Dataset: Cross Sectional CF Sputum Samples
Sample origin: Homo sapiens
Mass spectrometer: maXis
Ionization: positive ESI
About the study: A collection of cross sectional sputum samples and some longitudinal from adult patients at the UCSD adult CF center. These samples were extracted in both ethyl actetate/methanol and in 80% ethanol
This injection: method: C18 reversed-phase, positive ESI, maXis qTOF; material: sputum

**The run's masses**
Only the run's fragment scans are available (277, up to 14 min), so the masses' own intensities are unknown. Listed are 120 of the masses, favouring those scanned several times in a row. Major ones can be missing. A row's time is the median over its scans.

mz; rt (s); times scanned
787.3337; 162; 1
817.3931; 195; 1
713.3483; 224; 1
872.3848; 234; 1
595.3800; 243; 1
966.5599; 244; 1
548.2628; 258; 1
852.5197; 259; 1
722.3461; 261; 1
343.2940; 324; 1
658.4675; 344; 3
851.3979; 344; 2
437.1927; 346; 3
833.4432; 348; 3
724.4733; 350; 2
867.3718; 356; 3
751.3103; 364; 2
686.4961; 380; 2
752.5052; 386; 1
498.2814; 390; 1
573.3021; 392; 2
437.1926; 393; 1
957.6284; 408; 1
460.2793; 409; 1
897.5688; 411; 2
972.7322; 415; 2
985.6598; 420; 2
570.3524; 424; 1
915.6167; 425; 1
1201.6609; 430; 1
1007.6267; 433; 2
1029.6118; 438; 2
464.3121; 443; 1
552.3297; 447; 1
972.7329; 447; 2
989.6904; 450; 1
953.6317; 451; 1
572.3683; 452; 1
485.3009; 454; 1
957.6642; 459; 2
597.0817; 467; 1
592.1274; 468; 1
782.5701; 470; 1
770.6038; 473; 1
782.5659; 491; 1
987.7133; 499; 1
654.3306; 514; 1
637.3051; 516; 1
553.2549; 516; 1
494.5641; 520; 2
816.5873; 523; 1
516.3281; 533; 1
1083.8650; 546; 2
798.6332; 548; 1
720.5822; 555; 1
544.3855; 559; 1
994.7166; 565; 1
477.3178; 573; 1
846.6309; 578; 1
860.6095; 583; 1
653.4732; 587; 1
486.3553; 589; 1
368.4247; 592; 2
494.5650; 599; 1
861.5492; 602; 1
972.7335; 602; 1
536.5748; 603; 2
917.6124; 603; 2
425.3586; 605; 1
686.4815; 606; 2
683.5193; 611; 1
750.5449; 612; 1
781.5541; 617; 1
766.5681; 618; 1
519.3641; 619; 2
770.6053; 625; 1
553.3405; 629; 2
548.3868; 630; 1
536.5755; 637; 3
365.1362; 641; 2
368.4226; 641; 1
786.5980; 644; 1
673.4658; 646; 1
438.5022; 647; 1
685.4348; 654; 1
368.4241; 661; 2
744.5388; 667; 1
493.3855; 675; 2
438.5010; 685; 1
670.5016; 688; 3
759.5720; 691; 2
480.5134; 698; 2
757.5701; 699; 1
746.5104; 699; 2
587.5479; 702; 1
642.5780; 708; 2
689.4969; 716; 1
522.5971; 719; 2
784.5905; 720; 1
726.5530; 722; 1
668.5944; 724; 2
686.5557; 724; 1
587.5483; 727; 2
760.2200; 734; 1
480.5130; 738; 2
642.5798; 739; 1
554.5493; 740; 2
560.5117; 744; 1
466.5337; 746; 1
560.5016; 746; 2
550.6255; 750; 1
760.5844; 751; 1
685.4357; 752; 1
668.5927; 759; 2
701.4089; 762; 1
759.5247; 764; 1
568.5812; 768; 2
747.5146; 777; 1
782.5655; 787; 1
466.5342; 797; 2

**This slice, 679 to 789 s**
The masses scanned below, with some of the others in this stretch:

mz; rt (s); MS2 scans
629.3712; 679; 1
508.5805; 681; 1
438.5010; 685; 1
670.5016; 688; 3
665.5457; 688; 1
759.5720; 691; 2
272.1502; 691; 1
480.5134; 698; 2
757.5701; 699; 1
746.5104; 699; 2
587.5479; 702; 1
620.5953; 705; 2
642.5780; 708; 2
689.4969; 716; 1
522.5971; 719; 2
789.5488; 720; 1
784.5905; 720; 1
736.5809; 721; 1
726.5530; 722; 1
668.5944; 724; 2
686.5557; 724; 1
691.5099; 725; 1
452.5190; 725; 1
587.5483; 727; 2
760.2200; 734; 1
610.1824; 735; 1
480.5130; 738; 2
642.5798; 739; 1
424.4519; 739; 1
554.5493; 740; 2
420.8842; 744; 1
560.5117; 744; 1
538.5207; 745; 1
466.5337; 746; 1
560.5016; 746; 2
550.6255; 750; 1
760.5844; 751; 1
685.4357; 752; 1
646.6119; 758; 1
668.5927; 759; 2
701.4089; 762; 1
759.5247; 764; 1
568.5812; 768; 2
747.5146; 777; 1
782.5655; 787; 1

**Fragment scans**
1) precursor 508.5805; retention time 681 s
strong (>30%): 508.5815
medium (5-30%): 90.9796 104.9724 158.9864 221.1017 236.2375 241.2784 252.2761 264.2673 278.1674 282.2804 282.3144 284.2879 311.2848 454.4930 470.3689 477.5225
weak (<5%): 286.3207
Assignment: Tentative composition C35H74N+.

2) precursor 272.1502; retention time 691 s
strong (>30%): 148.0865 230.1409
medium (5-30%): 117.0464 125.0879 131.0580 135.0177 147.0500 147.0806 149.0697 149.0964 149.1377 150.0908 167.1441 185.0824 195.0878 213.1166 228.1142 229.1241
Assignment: Formula candidates: C14H18N5O+, score 0.16. Mass differences fit C2H2O to 230.1409. Small ions: 167.1441 C11H19O+, 148.0865 C8H10N3+.

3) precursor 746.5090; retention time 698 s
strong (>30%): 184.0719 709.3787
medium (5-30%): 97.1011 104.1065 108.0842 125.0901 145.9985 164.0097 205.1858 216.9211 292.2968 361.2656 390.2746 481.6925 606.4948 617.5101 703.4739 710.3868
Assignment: Small ions: 104.1065 C5H14NO+, 97.1011 C7H13+.

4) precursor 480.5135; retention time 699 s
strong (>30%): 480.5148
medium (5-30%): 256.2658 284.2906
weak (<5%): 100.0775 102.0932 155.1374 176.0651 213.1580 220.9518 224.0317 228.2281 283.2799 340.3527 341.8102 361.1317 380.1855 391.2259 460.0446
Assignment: Tentative composition C32H66NO+.

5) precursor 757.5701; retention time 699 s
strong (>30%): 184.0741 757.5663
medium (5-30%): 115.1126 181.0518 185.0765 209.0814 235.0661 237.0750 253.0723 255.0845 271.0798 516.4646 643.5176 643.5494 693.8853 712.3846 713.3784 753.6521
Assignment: Small ions: 115.1126 C7H15O+.

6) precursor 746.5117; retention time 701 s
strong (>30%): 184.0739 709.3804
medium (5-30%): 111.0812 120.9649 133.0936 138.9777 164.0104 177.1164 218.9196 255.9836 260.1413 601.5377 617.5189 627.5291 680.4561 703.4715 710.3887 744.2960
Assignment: Tentative composition C43H73NO7P+. Some main peaks are unassigned, so the spectrum may be mixed.

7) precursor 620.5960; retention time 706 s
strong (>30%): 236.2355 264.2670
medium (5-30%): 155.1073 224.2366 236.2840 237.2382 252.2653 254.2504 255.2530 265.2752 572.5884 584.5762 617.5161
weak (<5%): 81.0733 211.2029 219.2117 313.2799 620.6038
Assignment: Likely formula C40H77NO3 ([M+H]+, ion C40H78NO3+). (p = 0.86). Likely class: Sphingolipids.
Annotated peaks:
- 155.1073 = C9H15O2+
- 219.2117 = C16H27+
- 224.2366 = C15H30N+
- 236.2355 = C16H30N+
- 264.2670 = C18H34N+
- 584.5762 = C40H74NO+ (2 H2O lost)
- 620.6038 = C40H78NO3+ precursor

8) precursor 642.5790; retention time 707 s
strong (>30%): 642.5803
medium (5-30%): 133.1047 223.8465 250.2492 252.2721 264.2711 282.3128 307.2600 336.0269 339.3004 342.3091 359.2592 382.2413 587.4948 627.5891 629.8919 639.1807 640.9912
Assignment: Comes out with scan 7, and the two masses fit one molecule, C40H77NO3, as [M+H]+ there and [M+Na]+ here. So this ion is probably C40H77NNaO3+.

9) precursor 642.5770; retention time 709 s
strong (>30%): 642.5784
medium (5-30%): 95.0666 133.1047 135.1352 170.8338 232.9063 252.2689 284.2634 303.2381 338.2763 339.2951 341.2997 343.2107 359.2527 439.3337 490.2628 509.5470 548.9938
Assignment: Appears at about the same time as scan 7, and the two masses fit one molecule, C40H77NO3, as [M+H]+ there and [M+Na]+ here. That would make the ion C40H77NNaO3+.

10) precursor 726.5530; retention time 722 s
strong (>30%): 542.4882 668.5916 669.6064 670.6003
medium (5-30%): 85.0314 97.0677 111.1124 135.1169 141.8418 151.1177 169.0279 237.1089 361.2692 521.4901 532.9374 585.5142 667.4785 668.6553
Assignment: Mass differences fit C3H9N to 667.4785. Small ions: 135.1169 C10H15+.

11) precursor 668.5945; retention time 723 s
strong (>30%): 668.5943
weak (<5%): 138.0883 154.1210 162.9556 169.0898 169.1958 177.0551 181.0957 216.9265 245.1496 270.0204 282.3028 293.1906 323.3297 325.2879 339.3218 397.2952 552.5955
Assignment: Tentative composition C42H79NNaO3+. Another ion of the same compound would help confirm this.

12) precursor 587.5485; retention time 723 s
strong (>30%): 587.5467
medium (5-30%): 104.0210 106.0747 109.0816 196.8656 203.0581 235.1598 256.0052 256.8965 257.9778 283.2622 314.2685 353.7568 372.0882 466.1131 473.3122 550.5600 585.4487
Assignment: Tentative composition C36H72N2NaO2+. Another ion of the same compound would help confirm this.

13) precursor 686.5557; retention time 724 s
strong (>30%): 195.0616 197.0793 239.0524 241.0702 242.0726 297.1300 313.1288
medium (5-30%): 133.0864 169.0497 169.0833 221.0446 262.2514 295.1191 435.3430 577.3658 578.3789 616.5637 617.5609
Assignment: Tentative composition C39H76NO8+.

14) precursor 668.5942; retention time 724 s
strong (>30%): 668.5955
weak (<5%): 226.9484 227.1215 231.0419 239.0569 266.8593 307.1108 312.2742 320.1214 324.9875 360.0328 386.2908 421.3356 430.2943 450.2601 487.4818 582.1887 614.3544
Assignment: Tentative composition C42H79NNaO3+. Another ion of the same compound would help confirm this.

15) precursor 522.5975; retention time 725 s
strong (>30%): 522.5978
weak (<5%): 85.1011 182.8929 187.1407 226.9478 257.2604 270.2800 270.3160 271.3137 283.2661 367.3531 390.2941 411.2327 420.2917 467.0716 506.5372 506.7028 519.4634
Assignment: Tentative composition C36H76N+.

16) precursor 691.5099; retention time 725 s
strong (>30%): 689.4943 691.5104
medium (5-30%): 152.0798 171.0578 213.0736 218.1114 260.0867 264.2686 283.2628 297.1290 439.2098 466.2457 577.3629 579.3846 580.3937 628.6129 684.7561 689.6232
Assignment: Tentative composition C39H72NaO8+. Another ion of the same compound would help confirm this.

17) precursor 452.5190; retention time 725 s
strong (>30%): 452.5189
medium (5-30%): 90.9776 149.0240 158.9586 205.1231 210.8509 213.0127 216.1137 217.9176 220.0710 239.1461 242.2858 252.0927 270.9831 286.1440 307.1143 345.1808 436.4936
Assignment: Tentative composition C31H66N+. This scan alone may not settle the call. Some main peaks are unassigned, so the spectrum may be mixed.

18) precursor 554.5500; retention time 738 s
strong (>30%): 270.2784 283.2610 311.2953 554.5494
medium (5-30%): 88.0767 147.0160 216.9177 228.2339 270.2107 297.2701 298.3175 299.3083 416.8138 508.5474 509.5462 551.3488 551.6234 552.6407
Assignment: A weak lead: Cer 35:0;O2, C35H71NO3, [M+H]+.

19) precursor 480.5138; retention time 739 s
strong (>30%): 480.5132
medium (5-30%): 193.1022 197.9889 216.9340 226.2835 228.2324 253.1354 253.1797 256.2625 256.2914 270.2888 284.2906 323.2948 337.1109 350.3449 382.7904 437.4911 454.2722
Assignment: Tentative composition C32H66NO+.

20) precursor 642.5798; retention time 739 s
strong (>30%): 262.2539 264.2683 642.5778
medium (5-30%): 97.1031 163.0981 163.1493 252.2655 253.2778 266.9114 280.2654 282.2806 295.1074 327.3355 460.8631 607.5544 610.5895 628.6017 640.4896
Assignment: Probably Cer 42:5;O2, C42H75NO3, as [M+H]+. (p = 0.74).
Annotated peaks:
- 262.2539 = C18H32N+
- 264.2683 = C18H34N+
- 280.2654 = C18H34NO+
- 282.2806 = C18H36NO+
- 642.5778 = C42H76NO3+ precursor

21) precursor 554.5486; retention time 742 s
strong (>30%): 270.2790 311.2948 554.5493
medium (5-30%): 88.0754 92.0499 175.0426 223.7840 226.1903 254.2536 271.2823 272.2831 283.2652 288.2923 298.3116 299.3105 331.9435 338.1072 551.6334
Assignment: Tentative composition C35H72NO3+. This scan alone may not settle the call. Some main peaks are unassigned, so the spectrum may be mixed.

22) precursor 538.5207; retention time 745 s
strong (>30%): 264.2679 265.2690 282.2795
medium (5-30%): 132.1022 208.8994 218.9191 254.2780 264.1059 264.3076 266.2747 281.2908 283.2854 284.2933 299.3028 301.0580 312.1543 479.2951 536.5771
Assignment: The fragments point to ceramide: Cer 18:1;O2/16:0, C34H67NO3, [M+H]+.
Annotated peaks:
- 132.1022 = C6H14NO2+
- 264.2679 = C18H34N+
- 282.2795 = C18H36NO+
- 284.2933 = C18H38NO+

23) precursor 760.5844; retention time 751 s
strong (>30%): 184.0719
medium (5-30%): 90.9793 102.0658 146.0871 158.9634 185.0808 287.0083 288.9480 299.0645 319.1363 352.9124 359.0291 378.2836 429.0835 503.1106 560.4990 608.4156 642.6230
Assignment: Fragments are those of a phosphatidylcholine. Mass fits PC 34:1, C42H82NO8P, as [M+H]+.
Annotated peaks:
- 184.0719 = C5H15NO4P+
- 185.0808 = C9H13O4+

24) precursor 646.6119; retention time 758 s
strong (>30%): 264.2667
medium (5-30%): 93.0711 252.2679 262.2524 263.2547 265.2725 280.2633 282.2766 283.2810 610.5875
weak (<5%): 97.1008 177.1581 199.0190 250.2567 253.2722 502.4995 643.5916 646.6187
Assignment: Cer 18:1;O2/24:2, C42H79NO3, [M+H]+; ceramide by its class-specific fragments. Double-bond positions are not determined.
Annotated peaks:
- 252.2679 = C17H34N+
- 262.2524 = C18H32N+
- 264.2667 = C18H34N+
- 280.2633 = C18H34NO+
- 646.6187 = C42H80NO3+ precursor

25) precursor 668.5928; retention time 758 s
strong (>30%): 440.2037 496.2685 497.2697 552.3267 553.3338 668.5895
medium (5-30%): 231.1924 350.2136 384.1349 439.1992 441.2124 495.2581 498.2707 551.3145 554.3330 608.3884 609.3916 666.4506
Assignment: Appears at about the same time as scan 24, and the two masses fit one molecule, C42H79NO3, as [M+H]+ there and [M+Na]+ here. That would make the ion C42H79NNaO3+.

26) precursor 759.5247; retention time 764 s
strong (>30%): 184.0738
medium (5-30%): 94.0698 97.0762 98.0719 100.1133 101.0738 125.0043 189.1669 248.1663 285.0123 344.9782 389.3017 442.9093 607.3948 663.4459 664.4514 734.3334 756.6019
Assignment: A weak lead: PC 32:4;O, C40H72NO9P, [M+NH4]+. (p = 0.64).
Annotated peaks:
- 97.0762 = C5H9N2+
- 184.0738 = C5H15NO4P+
- 389.3017 = C20H41N2O5+
- 607.3948 = C31H60O9P+
- 664.4514 = C34H67NO9P+ (C6H9N lost)

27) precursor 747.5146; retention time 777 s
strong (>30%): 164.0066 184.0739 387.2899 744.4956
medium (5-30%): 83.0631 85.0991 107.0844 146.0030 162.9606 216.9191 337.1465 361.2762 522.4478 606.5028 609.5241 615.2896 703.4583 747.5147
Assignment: Not annotated.

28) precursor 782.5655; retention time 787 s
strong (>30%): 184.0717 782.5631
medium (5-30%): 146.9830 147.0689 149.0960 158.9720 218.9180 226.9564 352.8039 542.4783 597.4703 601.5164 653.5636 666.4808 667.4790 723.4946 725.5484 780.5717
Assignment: Probably PC 36:4, C44H80NO8P, as [M+H]+. (p = 0.74).
Annotated peaks:
- 146.9830 = C4H4O4P+
- 147.0689 = C9H9NO+•
- 149.0960 = C10H13O+
- 158.9720 = C4H2NO4P+•
- 542.4783 = C32H64NO5+
- 601.5164 = C39H69O4+
- 653.5636 = C40H78O4P+
- 666.4808 = C38H69NO6P+
- 723.4946 = C41H72O8P+ (C3H9N lost)
- 725.5484 = C42H78O7P+ (C2H3NO lost)
- 782.5631 = C44H81NO8P+ precursor

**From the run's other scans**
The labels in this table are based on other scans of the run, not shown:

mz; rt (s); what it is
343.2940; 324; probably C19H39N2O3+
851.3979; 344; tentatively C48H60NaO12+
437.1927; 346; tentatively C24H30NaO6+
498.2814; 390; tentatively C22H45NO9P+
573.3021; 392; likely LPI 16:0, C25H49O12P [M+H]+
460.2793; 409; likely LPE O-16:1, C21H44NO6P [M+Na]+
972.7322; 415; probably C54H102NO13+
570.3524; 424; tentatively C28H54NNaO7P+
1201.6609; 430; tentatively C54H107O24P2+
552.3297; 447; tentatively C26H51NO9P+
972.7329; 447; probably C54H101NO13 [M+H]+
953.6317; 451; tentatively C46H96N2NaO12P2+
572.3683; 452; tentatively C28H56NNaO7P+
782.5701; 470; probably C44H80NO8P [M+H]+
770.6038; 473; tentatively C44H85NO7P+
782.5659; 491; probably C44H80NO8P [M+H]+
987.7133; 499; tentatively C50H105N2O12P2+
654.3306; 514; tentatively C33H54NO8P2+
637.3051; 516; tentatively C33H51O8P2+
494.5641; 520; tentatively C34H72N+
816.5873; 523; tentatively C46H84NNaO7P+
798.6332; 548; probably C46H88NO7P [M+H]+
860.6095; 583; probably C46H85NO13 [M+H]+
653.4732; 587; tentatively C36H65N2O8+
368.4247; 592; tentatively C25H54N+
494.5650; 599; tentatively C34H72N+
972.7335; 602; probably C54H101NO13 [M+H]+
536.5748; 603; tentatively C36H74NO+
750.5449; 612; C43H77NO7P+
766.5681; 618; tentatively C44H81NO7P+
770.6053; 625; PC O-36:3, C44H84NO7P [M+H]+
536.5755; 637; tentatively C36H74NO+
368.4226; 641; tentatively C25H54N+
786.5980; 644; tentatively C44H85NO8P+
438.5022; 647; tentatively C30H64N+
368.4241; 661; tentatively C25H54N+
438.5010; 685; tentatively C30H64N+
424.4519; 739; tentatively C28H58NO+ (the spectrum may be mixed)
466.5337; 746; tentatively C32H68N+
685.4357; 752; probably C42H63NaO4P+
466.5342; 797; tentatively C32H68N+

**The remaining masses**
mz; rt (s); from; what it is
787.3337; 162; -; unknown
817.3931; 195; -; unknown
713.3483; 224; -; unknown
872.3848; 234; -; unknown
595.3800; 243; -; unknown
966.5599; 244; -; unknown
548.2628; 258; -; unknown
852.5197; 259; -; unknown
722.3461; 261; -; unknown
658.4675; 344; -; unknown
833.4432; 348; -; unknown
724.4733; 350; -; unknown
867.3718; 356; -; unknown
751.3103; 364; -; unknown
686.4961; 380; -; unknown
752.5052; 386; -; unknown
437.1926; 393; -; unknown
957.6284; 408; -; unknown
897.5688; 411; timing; probably [2M+Na]+ of the molecule that gives 460.2793 (likely LPE O-16:1)
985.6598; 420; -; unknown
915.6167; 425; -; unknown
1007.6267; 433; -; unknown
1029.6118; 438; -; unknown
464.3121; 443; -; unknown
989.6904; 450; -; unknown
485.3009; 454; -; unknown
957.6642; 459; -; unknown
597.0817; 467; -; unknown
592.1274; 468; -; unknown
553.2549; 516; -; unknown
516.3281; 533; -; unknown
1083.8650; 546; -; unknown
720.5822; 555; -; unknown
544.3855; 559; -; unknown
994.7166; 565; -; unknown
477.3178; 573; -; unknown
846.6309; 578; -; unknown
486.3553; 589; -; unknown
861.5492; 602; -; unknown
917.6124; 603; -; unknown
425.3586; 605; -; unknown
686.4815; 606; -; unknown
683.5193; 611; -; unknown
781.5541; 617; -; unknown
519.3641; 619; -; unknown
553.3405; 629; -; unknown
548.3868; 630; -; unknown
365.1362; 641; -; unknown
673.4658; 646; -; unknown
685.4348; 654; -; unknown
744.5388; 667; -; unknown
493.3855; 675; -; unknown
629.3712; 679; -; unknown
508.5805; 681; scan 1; tentatively C35H74N+
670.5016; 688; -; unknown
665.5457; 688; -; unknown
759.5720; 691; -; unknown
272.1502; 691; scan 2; unknown
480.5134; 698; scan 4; tentatively C32H66NO+
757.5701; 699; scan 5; unknown
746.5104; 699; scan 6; tentatively C43H73NO7P+ (the spectrum may be mixed)
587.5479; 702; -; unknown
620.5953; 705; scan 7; probably C40H77NO3 [M+H]+
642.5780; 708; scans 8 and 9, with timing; probably [M+Na]+ of the molecule that gives 620.5953 (C40H77NO3)
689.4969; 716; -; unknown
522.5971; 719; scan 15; tentatively C36H76N+
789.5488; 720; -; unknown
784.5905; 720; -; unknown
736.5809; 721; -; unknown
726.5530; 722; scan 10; unknown
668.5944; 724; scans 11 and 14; tentatively C42H79NNaO3+
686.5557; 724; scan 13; tentatively C39H76NO8+
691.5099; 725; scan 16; tentatively C39H72NaO8+
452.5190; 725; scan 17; tentatively C31H66N+ (the spectrum may be mixed)
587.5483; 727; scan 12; tentatively C36H72N2NaO2+
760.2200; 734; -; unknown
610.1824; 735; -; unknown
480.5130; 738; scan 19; tentatively C32H66NO+
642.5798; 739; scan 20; likely Cer 42:5;O2, C42H75NO3 [M+H]+
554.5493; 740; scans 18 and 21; tentatively Cer 35:0;O2, C35H71NO3 [M+H]+
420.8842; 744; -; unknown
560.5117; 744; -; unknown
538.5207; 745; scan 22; Cer 18:1;O2/16:0, C34H67NO3 [M+H]+
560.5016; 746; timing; probably [M+Na]+ of the molecule that gives 538.5207 (Cer 18:1;O2/16:0)
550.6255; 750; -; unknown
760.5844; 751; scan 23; PC 34:1, C42H82NO8P [M+H]+
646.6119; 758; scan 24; Cer 18:1;O2/24:2, C42H79NO3 [M+H]+
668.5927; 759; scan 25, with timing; probably [M+Na]+ of the molecule that gives 646.6119 (Cer 18:1;O2/24:2)
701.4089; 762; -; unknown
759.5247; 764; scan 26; tentatively PC 32:4;O, C40H72NO9P [M+NH4]+
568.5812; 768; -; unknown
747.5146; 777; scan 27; unknown
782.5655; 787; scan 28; likely PC 36:4, C44H80NO8P [M+H]+

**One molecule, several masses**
- At 409 s, 2 masses probably come from one molecule, likely LPE O-16:1 (C21H44NO6P): 460.2793 [M+Na]+ and 897.5688 [2M+Na]+.
- At 705 s, 2 masses probably come from one molecule, C40H77NO3: 620.5953 [M+H]+ and 642.5780 [M+Na]+.
- At 745 s, 2 masses probably come from one molecule, Cer 18:1;O2/16:0 (C34H67NO3): 538.5207 [M+H]+ and 560.5016 [M+Na]+.
- At 758 s, 2 masses probably come from one molecule, Cer 18:1;O2/24:2 (C42H79NO3): 646.6119 [M+H]+ and 668.5927 [M+Na]+.